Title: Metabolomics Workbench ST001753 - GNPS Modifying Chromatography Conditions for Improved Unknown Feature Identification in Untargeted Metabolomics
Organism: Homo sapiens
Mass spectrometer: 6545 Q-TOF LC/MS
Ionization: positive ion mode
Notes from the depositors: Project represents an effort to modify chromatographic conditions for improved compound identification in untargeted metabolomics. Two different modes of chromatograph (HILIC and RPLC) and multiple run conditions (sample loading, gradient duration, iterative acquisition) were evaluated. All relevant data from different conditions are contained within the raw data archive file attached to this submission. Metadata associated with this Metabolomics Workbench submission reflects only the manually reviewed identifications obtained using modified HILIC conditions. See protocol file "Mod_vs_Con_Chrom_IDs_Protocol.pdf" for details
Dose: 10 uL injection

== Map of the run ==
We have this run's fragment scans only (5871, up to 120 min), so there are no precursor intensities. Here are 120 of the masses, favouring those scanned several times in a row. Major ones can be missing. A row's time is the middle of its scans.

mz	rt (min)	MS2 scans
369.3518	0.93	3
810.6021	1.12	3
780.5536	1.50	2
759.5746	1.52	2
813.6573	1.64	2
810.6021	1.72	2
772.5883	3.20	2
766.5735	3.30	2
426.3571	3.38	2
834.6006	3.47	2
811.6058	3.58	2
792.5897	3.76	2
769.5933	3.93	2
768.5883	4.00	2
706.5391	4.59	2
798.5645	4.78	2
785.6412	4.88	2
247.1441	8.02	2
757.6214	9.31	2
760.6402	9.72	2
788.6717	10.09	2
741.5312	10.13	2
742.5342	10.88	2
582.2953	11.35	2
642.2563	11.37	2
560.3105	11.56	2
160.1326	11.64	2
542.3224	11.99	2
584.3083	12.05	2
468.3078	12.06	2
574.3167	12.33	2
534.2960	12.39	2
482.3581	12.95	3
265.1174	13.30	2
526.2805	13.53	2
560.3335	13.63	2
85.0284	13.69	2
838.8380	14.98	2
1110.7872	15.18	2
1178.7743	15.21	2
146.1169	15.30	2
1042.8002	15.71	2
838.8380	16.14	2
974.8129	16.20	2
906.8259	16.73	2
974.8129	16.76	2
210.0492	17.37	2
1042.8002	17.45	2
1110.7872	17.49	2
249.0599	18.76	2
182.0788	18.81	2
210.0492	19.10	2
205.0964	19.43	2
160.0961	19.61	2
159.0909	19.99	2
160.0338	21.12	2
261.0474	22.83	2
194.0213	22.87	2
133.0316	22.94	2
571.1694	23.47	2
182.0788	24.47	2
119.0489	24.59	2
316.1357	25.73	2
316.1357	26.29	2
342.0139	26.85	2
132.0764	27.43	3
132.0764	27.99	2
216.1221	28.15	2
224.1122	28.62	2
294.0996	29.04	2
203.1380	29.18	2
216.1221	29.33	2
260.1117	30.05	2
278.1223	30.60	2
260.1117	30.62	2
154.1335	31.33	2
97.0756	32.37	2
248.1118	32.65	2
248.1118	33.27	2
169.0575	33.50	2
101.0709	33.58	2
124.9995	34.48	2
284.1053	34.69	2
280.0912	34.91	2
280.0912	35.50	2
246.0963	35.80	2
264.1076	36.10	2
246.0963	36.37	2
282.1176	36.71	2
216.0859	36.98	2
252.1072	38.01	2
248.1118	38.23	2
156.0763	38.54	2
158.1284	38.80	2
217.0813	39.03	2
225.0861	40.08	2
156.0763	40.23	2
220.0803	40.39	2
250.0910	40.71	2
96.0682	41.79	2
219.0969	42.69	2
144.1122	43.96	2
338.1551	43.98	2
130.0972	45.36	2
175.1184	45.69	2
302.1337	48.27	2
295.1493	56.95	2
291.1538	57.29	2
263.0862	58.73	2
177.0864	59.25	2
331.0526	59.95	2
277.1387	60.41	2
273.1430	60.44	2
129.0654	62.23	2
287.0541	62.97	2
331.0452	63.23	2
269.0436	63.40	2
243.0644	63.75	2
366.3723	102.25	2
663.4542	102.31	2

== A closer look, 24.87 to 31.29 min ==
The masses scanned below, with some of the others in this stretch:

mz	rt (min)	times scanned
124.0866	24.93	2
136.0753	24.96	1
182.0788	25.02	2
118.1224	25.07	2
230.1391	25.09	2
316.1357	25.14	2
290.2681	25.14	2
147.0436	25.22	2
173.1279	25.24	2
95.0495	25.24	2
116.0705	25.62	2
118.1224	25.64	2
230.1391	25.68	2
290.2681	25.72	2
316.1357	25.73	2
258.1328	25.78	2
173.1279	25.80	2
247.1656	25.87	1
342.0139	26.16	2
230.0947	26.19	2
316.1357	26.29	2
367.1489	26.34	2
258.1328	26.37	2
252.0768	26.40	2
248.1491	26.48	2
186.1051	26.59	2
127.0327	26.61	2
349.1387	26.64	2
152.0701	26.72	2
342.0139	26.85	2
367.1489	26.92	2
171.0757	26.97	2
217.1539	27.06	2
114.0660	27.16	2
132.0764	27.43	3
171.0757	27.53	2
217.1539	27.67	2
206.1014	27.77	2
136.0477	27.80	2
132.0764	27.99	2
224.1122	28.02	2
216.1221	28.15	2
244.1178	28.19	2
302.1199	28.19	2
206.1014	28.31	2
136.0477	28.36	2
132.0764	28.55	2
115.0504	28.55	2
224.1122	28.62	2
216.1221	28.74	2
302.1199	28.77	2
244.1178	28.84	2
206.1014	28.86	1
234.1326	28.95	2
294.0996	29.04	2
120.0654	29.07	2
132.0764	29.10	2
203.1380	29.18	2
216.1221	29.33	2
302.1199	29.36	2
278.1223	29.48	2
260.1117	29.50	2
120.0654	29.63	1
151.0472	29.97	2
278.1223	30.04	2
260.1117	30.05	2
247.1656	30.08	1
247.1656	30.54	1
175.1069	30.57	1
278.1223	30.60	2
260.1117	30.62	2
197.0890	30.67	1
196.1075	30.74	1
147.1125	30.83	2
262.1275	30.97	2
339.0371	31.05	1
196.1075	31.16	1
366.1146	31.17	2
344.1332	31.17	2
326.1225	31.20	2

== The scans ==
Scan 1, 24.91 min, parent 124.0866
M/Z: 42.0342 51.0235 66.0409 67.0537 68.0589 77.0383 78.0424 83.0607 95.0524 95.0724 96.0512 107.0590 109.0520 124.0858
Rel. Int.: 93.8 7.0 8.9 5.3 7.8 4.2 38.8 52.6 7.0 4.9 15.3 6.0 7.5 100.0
Ion formula probably C6H10N3+. May be an in-source fragment. Confidence 0.76.
Peak formulas, by exact mass: 42.0342 C2H4N+ | 51.0235 C4H3+ | 67.0537 C5H7+ | 83.0607 C4H7N2+ | 124.0858 C6H10N3+ (precursor)

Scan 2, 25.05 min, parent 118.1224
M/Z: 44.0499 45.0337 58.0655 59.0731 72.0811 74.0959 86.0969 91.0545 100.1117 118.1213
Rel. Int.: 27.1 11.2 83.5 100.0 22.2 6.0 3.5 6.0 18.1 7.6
[M+H]+ of C6H15NO, probably N,N-Diethylethanolamine, CCN(CC)CCO. Confidence 0.80. Class: Organonitrogen compounds.
Chance of each structure for C6H15NO [M+H]+: N,N-Diethylethanolamine, CCN(CC)CCO, p=80% | something else, p=20%
Peak formulas, by exact mass: 44.0499 C2H6N+ | 45.0337 C2H5O+ | 58.0655 C3H8N+ | 72.0811 C4H10N+ | 74.0959 C4H12N+ | 100.1117 C6H14N+ | 118.1213 C6H16NO+ (precursor)

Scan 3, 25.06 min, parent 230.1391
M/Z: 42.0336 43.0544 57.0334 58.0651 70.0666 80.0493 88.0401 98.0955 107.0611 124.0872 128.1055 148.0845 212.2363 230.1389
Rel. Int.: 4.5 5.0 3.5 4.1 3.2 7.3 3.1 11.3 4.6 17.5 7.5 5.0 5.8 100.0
Composition C12H16N5+; not identified further. Confidence 0.92. Class: Diazines. A better scan would help confirm this.
Peak formulas, by exact mass: 42.0336 C2H4N+ | 43.0544 C3H7+ | 58.0651 C3H8N+ | 80.0493 C5H6N+ | 98.0955 C6H12N+ | 107.0611 C6H7N2+ | 124.0872 C6H10N3+ | 230.1389 C12H16N5+ (precursor)

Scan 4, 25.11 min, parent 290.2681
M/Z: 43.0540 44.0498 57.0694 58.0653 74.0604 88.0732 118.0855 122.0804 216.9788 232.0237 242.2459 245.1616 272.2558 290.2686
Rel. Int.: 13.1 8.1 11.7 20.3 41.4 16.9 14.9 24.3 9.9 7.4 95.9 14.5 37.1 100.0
Tentatively N,N-bis(2-hydroxyethyl)dodecan-1-amine oxide, CCCCCCCCCCCC[N+]([O-])(CCO)CCO or a related isomer (C16H35NO3, [M+H]+). Confidence 0.51. Class: Organonitrogen compounds.
Chance of each structure for C16H35NO3 [M+H]+: N,N-bis(2-hydroxyethyl)dodecan-1-amine oxide, CCCCCCCCCCCC[N+]([O-])(CCO)CCO, p=29% | something else, p=71%
Peak formulas, by exact mass: 43.0540 C3H7+ | 44.0498 C2H6N+ | 57.0694 C4H9+ | 58.0653 C3H8N+ | 74.0604 C3H8NO+ | 118.0855 C5H12NO2+ | 122.0804 C4H12NO3+ | 242.2459 C15H32NO+ | 290.2686 C16H36NO3+ (precursor)

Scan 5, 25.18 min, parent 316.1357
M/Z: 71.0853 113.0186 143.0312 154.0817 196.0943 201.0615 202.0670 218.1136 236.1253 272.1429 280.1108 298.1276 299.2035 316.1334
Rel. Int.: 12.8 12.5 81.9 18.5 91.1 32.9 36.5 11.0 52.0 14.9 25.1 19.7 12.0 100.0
Tentative formulas, best first: C12H23NNaO7+, score 0.75. The first would be C12H23NO7 as [M+Na]+. If C12H23NNaO7+: peaks explained: 298.1276 C12H21NNaO6+, 236.1253 C11H19NNaO3+, 202.0670 C6H13NNaO5+, 196.0943 C8H15NNaO3+, 143.0312 C4H8NaO4+, 71.0853 C5H11+. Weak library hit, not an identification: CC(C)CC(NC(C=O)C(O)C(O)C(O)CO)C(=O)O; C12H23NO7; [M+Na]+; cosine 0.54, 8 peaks. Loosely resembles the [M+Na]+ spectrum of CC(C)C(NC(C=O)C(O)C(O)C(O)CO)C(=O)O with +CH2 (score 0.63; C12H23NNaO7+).

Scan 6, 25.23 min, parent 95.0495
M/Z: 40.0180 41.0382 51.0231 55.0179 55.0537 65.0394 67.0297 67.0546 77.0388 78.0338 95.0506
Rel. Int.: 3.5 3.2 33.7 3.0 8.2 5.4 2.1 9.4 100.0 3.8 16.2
Ion C6H7O+, likely [M+H]+ of C6H6O; structure open. Confidence 0.88.
Chance of each structure for C6H6O [M+H]+: Phenol, Oc1ccccc1, p=34% | something else, p=66%
Peak formulas, by exact mass: 51.0231 C4H3+ | 65.0394 C5H5+ | 67.0546 C5H7+ | 77.0388 C6H5+

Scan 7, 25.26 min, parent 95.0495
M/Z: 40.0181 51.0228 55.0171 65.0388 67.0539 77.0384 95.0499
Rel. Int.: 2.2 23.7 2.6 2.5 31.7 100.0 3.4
[M+H]+ of C6H6O, probably Phenol, Oc1ccccc1. Confidence 0.74. Class: Phenols.
Chance of each structure for C6H6O [M+H]+: Phenol, Oc1ccccc1, p=74% | something else, p=26%
Peak formulas, by exact mass: 51.0228 C4H3+ | 67.0539 C5H7+ | 77.0384 C6H5+ phenyl | 95.0499 C6H7O+ (precursor)

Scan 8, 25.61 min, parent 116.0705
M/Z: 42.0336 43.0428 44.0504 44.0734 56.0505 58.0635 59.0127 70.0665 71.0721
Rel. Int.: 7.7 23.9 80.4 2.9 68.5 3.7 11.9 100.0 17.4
Composition C5H10NO2+; not identified further. Confidence 1.00.
Peak formulas, by exact mass: 42.0336 C2H4N+ | 44.0504 C2H6N+ | 56.0505 C3H6N+ | 59.0127 C2H3O2+

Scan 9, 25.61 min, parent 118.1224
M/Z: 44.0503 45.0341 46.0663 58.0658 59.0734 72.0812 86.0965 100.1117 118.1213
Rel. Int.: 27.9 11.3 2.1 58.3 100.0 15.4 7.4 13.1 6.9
[M+H]+ of C6H15NO, probably N,N-Diethylethanolamine, CCN(CC)CCO. Confidence 0.80. Class: Organonitrogen compounds.
Chance of each structure for C6H15NO [M+H]+: N,N-Diethylethanolamine, CCN(CC)CCO, p=80% | something else, p=20%
Peak formulas, by exact mass: 44.0503 C2H6N+ | 45.0341 C2H5O+ | 58.0658 C3H8N+ | 72.0812 C4H10N+ | 86.0965 C5H12N+ | 100.1117 C6H14N+ | 118.1213 C6H16NO+ (precursor)

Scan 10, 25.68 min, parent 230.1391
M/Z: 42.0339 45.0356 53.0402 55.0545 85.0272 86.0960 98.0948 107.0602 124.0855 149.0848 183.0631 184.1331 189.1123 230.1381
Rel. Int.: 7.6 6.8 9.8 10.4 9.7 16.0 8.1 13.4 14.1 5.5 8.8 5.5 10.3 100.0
Composition C12H16N5+; not identified further. A better scan would help confirm this.

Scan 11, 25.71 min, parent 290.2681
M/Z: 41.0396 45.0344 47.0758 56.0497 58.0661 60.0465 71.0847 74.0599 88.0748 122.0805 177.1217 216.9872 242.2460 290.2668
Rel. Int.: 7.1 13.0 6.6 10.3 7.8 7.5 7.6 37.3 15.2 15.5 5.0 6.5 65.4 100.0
Ion C16H36NO3+, likely [M+H]+ of C16H35NO3; structure open. Confidence 0.75. Class: Organonitrogen compounds.
Chance of each structure for C16H35NO3 [M+H]+: N,N-bis(2-hydroxyethyl)dodecan-1-amine oxide, CCCCCCCCCCCC[N+]([O-])(CCO)CCO, p=37% | something else, p=63%
Peak formulas, by exact mass: 41.0396 C3H5+ | 45.0344 C2H5O+ | 56.0497 C3H6N+ | 58.0661 C3H8N+ | 71.0847 C5H11+ | 74.0599 C3H8NO+ | 88.0748 C4H10NO+ | 122.0805 C4H12NO3+ | 242.2460 C15H32NO+ | 290.2668 C16H36NO3+ (precursor)

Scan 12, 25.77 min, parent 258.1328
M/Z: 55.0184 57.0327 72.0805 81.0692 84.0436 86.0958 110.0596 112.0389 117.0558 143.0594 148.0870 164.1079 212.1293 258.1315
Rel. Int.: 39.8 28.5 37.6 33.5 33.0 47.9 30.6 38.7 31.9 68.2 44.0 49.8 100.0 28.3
Ion C12H20NO5+, likely [M+H]+ of C12H19NO5; structure open. Confidence 0.79.
Peak formulas, by exact mass: 55.0184 C3H3O+ | 57.0327 C3H5O+ | 72.0805 C4H10N+ | 81.0692 C6H9+ | 84.0436 C4H6NO+ | 86.0958 C5H12N+ | 110.0596 C6H8NO+ | 112.0389 C5H6NO2+ | 148.0870 C10H12O+• | 164.1079 C10H14NO+ | 212.1293 C11H18NO3+ | 258.1315 C12H20NO5+ (precursor)

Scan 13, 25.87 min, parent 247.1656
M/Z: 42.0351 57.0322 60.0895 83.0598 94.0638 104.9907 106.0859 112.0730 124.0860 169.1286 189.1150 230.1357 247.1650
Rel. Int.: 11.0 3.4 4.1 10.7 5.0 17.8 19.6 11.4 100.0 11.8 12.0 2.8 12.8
Ion formula probably C12H19N6+. This ion alone may not settle the call. Confidence 0.69.
Peak formulas, by exact mass: 83.0598 C4H7N2+ | 124.0860 C6H10N3+ | 247.1650 C12H19N6+ (precursor)

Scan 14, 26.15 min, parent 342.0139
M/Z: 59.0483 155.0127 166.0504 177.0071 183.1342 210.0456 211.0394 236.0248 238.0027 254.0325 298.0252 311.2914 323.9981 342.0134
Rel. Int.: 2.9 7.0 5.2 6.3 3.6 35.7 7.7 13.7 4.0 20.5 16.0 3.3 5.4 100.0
Losses from the precursor: CO2 to 298.0252. By mass alone: 59.0483 C3H7O+. Formula: undetermined. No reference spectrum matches.

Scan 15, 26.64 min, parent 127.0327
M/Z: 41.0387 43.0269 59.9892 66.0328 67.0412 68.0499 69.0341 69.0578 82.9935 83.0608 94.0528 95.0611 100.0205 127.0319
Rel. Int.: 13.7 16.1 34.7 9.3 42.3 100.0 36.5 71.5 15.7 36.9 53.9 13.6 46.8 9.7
Ion C5H7N2S+, likely [M+H]+ of C5H6N2S; structure open. Confidence 0.94.
Chance of each structure for C5H6N2S [M+H]+: 4-ethenyl-1,3-dihydroimidazole-2-thione, C=Cc1c[nH]c(=S)[nH]1, p=39% | something else, p=61%
Peak formulas, by exact mass: 41.0387 C3H5+ | 59.9892 CH2NS+ | 66.0328 C4H4N+ | 68.0499 C4H6N+ | 83.0608 C4H7N2+ | 94.0528 C5H6N2+• | 95.0611 C5H7N2+ | 100.0205 C4H6NS+ | 127.0319 C5H7N2S+ (precursor)

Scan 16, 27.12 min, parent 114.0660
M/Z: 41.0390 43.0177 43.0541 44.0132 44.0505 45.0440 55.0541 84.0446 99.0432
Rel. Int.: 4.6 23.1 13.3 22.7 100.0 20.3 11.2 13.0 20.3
Ion C4H8N3O+, likely [M+H]+ of C4H7N3O; structure open. Confidence 0.97.
Chance of each structure for C4H7N3O [M+H]+: Cc1[nH]c(N)nc1O (in silico), p=16% | Creatinine, CN1CC(=O)NC1=N, p=10% | something else, p=74%
Peak formulas, by exact mass: 41.0390 C3H5+ | 43.0177 C2H3O+ | 43.0541 C3H7+ | 44.0132 CH2NO+ | 44.0505 C2H6N+

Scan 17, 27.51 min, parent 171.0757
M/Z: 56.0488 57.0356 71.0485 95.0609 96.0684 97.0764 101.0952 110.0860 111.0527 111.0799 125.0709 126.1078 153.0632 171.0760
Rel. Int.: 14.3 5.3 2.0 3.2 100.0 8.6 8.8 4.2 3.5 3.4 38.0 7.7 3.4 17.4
Ion C7H11N2O3+, likely [M+H]+ of C7H10N2O3; structure open. Confidence 0.96. Class: Azoles.
Chance of each structure for C7H10N2O3 [M+H]+: 1-methyl-5-imidazolelactic acid, Cn1cncc1CC(O)C(=O)O, p=48% | something else, p=52%
Peak formulas, by exact mass: 56.0488 C3H6N+ | 97.0764 C5H9N2+ | 125.0709 C6H9N2O+ | 171.0760 C7H11N2O3+ (precursor)

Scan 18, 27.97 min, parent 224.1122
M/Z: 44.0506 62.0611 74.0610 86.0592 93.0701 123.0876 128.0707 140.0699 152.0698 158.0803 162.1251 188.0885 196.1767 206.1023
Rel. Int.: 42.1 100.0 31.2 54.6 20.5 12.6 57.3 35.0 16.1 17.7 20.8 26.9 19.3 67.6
Ion C8H18NO6+, likely [M+H]+ of C8H17NO6; structure open. Confidence 1.00. Class: Organooxygen compounds.
Chance of each structure for C8H17NO6 [M+H]+: 2-aminoethyl beta-glucoside, NCCOC1OC(CO)C(O)C(O)C1O, p=19% | 3-(2-aminoethoxy)-6-(hydroxymethyl)oxane-2,4,5-triol, NCCOC1C(O)OC(CO)C(O)C1O, p=15% | 2-(2-hydroxyethylamino)-6-(hydroxymethyl)oxane-3,4,5-triol, OCCNC1OC(CO)C(O)C(O)C1O, p=6% | 3-(2-hydroxyethylamino)-6-(hydroxymethyl)oxane-2,4,5-triol, OCCNC1C(O)OC(CO)C(O)C1O, p=5% | 2-(2-aminoethoxy)-3,4,5,6-tetrahydroxyhexanal, NCCOC(C=O)C(O)C(O)C(O)CO, p=4% | something else, p=51%
Peak formulas, by exact mass: 62.0611 C2H8NO+ | 74.0610 C3H8NO+ | 86.0592 C4H8NO+ | 93.0701 C7H9+ | 128.0707 C6H10NO2+ | 140.0699 C7H10NO2+ | 152.0698 C8H10NO2+ | 158.0803 C7H12NO3+ | 206.1023 C8H16NO5+

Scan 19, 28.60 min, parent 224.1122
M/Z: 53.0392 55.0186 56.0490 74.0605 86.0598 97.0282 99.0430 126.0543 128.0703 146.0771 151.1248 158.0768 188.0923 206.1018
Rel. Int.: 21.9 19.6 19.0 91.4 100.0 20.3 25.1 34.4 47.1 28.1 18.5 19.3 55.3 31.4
Composition C8H18NO6+; not identified further. Confidence 0.91.
Peak formulas, by exact mass: 53.0392 C4H5+ | 55.0186 C3H3O+ | 56.0490 C3H6N+ | 74.0605 C3H8NO+ | 86.0598 C4H8NO+ | 97.0282 C5H5O2+ | 99.0430 C5H7O2+ | 126.0543 C6H8NO2+ | 128.0703 C6H10NO2+ | 188.0923 C8H14NO4+ | 206.1018 C8H16NO5+

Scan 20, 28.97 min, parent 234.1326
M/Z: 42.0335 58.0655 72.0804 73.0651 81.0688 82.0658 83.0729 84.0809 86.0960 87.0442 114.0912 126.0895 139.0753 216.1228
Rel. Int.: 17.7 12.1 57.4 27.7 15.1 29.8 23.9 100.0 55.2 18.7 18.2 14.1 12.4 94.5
Ion C10H20NO5+, likely [M+H]+ of C10H19NO5; structure open. Confidence 0.84.
Chance of each structure for C10H19NO5 [M+H]+: OCC1(O)OC(CN2CCCC2)C(O)C1O, p=7% | OCC1OC(O)(CN2CCCC2)C(O)C1O (in silico), p=4% | something else, p=89%
Peak formulas, by exact mass: 42.0335 C2H4N+ | 58.0655 C3H8N+ | 72.0804 C4H10N+ | 73.0651 C4H9O+ | 81.0688 C6H9+ | 82.0658 C5H8N+ | 84.0809 C5H10N+ | 86.0960 C5H12N+ | 87.0442 C4H7O2+ | 114.0912 C6H12NO+ | 139.0753 C8H11O2+ | 216.1228 C10H18NO4+

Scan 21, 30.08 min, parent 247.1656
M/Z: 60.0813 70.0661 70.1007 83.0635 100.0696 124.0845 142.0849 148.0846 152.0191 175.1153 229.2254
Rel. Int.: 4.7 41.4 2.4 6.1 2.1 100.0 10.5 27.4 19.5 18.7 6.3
Ion formula probably C12H19N6+. This ion alone may not settle the call. Much of the strong signal is not assigned to this ion.

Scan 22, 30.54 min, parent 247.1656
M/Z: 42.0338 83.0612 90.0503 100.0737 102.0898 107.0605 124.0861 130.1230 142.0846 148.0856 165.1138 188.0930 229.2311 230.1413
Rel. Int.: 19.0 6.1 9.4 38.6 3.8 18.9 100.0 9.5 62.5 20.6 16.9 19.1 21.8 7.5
Composition C12H19N6+; not identified further. Confidence 0.94.
Peak formulas, by exact mass: 42.0338 C2H4N+ | 83.0612 C4H7N2+ | 107.0605 C6H7N2+ | 124.0861 C6H10N3+ | 165.1138 C8H13N4+ | 188.0930 C9H10N5+ | 230.1413 C12H16N5+

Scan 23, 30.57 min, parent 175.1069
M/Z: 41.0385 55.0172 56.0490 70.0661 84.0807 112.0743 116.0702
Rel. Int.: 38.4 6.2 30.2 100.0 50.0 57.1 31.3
Composition C7H15N2O3+; not identified further. Confidence 0.99.
Chance of each structure for C7H14N2O3 [M+H]+: N-epsilon-Formyl-L-lysine, NC(CCCCNC=O)C(=O)O, p=26% | something else, p=74%
Peak formulas, by exact mass: 41.0385 C3H5+ | 55.0172 C3H3O+ | 56.0490 C3H6N+ | 70.0661 C4H8N+ | 84.0807 C5H10N+ | 116.0702 C5H10NO2+

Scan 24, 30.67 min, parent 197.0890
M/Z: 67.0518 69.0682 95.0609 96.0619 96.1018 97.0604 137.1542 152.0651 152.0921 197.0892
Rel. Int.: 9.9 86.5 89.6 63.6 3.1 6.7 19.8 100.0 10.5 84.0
Ion formula probably C7H14N2NaO3+. A better scan would help confirm this. Much of the strong signal is not assigned to this ion.

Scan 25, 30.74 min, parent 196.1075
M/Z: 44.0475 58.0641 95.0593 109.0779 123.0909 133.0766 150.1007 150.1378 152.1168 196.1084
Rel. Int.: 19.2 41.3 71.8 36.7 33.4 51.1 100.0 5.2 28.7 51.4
Ion formula probably C9H14N3O2+. The call may need more than this one scan. Confidence 0.84.
Peak formulas, by exact mass: 58.0641 C3H8N+ | 95.0593 C5H7N2+ | 123.0909 C7H11N2+ | 133.0766 C8H9N2+ | 196.1084 C9H14N3O2+ (precursor)

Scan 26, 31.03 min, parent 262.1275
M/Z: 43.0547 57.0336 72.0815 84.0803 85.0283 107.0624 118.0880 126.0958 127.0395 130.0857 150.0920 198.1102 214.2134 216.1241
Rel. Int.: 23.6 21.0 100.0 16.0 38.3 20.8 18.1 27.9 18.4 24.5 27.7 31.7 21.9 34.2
Ion C11H20NO6+, likely [M+H]+ of C11H19NO6; structure open. Confidence 0.82. Class: Carboxylic acids and derivatives.
Peak formulas, by exact mass: 43.0547 C3H7+ | 57.0336 C3H5O+ | 72.0815 C4H10N+ | 84.0803 C5H10N+ | 85.0283 C4H5O2+ | 127.0395 C6H7O3+ | 130.0857 C6H12NO2+ | 150.0920 C9H12NO+ | 216.1241 C10H18NO4+

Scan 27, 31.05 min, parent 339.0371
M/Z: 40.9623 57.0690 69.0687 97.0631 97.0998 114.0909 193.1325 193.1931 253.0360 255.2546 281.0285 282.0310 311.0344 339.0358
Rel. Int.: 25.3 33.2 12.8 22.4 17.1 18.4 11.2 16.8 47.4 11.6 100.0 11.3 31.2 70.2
Losses from the precursor: C3H2O3 to 253.0360. By mass alone: 69.0687 C5H9+, 57.0690 C4H9+. Formula: undetermined. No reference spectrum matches.

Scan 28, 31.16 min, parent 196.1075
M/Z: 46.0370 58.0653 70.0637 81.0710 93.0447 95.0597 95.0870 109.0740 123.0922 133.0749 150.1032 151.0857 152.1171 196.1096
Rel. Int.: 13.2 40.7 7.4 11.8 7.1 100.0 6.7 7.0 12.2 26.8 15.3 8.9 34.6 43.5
Ion C9H14N3O2+, likely [M+H]+ of C9H13N3O2; structure open. Confidence 0.92.
Peak formulas, by exact mass: 58.0653 C3H8N+ | 93.0447 C5H5N2+ | 95.0597 C5H7N2+ | 123.0922 C7H11N2+ | 133.0749 C8H9N2+ | 150.1032 C8H12N3+ | 151.0857 C8H11N2O+ | 152.1171 C8H14N3+ | 196.1096 C9H14N3O2+ (precursor)

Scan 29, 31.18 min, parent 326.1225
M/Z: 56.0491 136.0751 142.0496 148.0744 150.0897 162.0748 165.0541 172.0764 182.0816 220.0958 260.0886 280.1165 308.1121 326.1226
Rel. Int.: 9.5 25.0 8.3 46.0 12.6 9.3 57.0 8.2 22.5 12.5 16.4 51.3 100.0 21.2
Composition C15H20NO7+; not identified further. Confidence 1.00. Class: Carboxylic acids and derivatives.
Peak formulas, by exact mass: 56.0491 C3H6N+ | 136.0751 C8H10NO+ | 142.0496 C6H8NO3+ | 162.0748 C6H12NO4+ | 165.0541 C9H9O3+ | 172.0764 C11H10NO+ | 182.0816 C9H12NO3+ | 220.0958 C12H14NO3+ | 260.0886 C11H16O7+• | 280.1165 C14H18NO5+ | 308.1121 C15H18NO6+ | 326.1226 C15H20NO7+ (precursor)

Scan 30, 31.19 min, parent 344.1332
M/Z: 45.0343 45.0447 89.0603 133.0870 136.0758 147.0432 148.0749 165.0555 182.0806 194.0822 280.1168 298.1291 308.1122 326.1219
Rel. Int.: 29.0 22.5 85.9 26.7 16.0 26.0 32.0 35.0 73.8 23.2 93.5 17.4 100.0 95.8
Likely N-Fructosyl tyrosine, O=C(O)C(Cc1ccc(O)cc1)NCC1(O)OC(CO)C(O)C1O or a close isomer (C15H21NO8, [M+H]+). Confidence 0.80. Class: Carboxylic acids and derivatives.
Chance of each structure for C15H21NO8 [M+H]+: N-Fructosyl tyrosine, O=C(O)C(Cc1ccc(O)cc1)NCC1(O)OC(CO)C(O)C1O, p=25% | N-(1-deoxy-fructopyranos-1-yl)-tyrosine betaine, O=C(O)C(Cc1ccc(O)cc1)NCC1(O)OCC(O)C(O)C1O, p=15% | O=C(O)C(Cc1ccc(O)cc1)NCC(=O)C(O)C(O)C(O)CO, p=3% | something else, p=57%
Peak formulas, by exact mass: 45.0343 C2H5O+ | 89.0603 C4H9O2+ | 136.0758 C8H10NO+ | 147.0432 C9H7O2+ | 148.0749 C9H10NO+ | 165.0555 C9H9O3+ | 182.0806 C9H12NO3+ | 194.0822 C10H12NO3+ | 280.1168 C14H18NO5+ | 298.1291 C14H20NO6+ | 308.1122 C15H18NO6+ | 326.1219 C15H20NO7+

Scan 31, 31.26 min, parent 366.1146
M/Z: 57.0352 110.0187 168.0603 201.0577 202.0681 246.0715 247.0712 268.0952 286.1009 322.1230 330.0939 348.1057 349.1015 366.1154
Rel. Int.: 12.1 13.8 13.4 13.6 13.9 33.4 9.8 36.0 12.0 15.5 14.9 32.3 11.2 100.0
Appears at about the same time as scan 30, and together they fit one molecule, C15H21NO8, as [M+H]+ there and [M+Na]+ here. So this ion is probably C15H21NNaO8+.
Chance of each structure for C15H21NO8 [M+Na]+: O=CC(NC(Cc1ccc(O)cc1)C(=O)O)C(O)C(O)C(O)CO (in silico), p=15% | NC(Cc1ccc(O)cc1)C(=O)OC(C=O)C(O)C(O)C(O)CO, p=3% | something else, p=82%
Peak formulas, by exact mass: 202.0681 C6H13NNaO5+ | 348.1057 C15H19NNaO7+ | 366.1154 C15H21NNaO8+ (precursor)

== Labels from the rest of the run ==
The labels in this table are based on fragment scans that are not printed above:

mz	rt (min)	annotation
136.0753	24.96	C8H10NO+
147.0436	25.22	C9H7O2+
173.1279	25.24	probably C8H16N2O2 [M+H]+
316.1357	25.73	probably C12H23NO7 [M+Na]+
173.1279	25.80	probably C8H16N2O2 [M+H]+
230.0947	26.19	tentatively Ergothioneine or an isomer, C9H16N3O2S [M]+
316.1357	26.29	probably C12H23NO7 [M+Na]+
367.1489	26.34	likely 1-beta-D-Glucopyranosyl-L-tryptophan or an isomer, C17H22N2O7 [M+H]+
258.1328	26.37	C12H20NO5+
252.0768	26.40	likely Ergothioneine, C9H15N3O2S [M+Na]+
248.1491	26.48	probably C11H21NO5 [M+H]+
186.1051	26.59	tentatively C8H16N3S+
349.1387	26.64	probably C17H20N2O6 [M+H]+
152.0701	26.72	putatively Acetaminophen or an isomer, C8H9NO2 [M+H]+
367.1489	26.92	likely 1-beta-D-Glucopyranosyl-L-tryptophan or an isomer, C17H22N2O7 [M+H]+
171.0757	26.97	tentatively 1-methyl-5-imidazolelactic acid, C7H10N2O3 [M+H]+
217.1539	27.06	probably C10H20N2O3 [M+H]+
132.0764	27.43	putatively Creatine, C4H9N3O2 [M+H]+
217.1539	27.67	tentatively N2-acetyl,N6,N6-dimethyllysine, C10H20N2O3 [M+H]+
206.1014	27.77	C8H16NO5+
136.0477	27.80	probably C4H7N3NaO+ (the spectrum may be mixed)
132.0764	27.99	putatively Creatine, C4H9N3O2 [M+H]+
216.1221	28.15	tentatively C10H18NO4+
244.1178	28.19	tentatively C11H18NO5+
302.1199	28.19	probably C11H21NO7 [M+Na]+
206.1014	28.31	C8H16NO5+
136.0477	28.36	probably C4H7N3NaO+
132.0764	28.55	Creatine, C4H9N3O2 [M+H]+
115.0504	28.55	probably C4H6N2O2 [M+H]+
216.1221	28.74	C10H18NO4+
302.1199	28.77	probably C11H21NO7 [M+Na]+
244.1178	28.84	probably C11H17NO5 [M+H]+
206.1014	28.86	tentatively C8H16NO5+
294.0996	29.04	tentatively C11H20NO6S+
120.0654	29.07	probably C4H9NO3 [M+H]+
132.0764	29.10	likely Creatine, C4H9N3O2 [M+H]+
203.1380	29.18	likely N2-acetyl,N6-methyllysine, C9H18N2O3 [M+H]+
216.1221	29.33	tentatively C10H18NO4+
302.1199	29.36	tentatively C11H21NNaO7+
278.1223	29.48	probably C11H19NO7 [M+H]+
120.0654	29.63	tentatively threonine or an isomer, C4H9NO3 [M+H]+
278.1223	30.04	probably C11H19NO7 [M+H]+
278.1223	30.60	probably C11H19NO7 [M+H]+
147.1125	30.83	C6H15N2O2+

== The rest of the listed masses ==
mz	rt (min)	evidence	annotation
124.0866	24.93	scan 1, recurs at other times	tentatively C6H10N3+ (perhaps background, or a peak's tail)
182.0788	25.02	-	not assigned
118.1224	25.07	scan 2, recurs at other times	likely N,N-Diethylethanolamine, C6H15NO [M+H]+, usually a lab contaminant (perhaps background, or a peak's tail)
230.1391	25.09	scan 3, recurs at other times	probably C12H16N5+ (perhaps background, or a peak's tail)
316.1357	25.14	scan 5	not assigned
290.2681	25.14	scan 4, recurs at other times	tentatively N,N-bis(2-hydroxyethyl)dodecan-1-amine oxide or an isomer, C16H35NO3 [M+H]+, usually a lab contaminant (perhaps background, or a peak's tail)
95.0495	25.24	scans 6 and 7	likely Phenol, C6H6O [M+H]+
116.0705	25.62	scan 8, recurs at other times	C5H10NO2+ (perhaps background, or a peak's tail)
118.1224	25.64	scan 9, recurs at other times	likely N,N-Diethylethanolamine, C6H15NO [M+H]+, usually a lab contaminant (perhaps background, or a peak's tail)
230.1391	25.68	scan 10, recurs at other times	probably C12H16N5+ (perhaps background, or a peak's tail)
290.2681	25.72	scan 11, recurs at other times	probably C16H35NO3 [M+H]+ (perhaps background, or a peak's tail)
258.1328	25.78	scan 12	probably C12H19NO5 [M+H]+
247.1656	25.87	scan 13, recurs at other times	tentatively C12H19N6+ (perhaps background, or a peak's tail)
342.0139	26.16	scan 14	not assigned
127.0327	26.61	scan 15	probably C5H6N2S [M+H]+
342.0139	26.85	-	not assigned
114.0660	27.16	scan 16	probably C4H7N3O [M+H]+
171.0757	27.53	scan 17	probably C7H10N2O3 [M+H]+
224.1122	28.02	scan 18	probably C8H17NO6 [M+H]+
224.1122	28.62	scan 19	C8H18NO6+
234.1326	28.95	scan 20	probably C10H19NO5 [M+H]+
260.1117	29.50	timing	probably [M+H-H2O]+ of the molecule that gives 278.1223 (C11H19NO7)
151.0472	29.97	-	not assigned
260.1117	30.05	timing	probably [M+H-H2O]+ of the molecule that gives 278.1223 (C11H19NO7)
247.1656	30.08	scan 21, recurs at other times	tentatively C12H19N6+ (the spectrum may be mixed) (perhaps background, or a peak's tail)
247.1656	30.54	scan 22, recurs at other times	C12H19N6+ (perhaps background, or a peak's tail)
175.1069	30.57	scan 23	C7H15N2O3+
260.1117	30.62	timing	probably [M+H-H2O]+ of the molecule that gives 278.1223 (C11H19NO7)
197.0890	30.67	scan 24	tentatively C7H14N2NaO3+ (the spectrum may be mixed)
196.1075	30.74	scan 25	tentatively C9H14N3O2+
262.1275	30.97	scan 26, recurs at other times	probably C11H19NO6 [M+H]+ (perhaps background, or a peak's tail)
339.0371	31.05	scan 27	not assigned
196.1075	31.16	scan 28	probably C9H13N3O2 [M+H]+
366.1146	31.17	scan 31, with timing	probably [M+Na]+ of the molecule that gives 344.1332 (likely N-Fructosyl tyrosine or an isomer)
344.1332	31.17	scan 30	likely N-Fructosyl tyrosine or an isomer, C15H21NO8 [M+H]+
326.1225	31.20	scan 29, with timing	probably [M+H-H2O]+ of the molecule that gives 344.1332 (likely N-Fructosyl tyrosine or an isomer)

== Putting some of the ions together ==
- At 29.48 min, 2 masses probably come from one molecule, C11H19NO7: 278.1223 [M+H]+ and 260.1117 [M+H-H2O]+.
- At 30.04 min, 2 masses probably come from one molecule, C11H19NO7: 278.1223 [M+H]+ and 260.1117 [M+H-H2O]+.
- At 30.60 min, 2 masses probably come from one molecule, C11H19NO7: 278.1223 [M+H]+ and 260.1117 [M+H-H2O]+.
- At 31.17 min, 3 masses probably come from one molecule, likely N-Fructosyl tyrosine or an isomer (C15H21NO8): 344.1332 [M+H]+, 366.1146 [M+Na]+ and 326.1225 [M+H-H2O]+.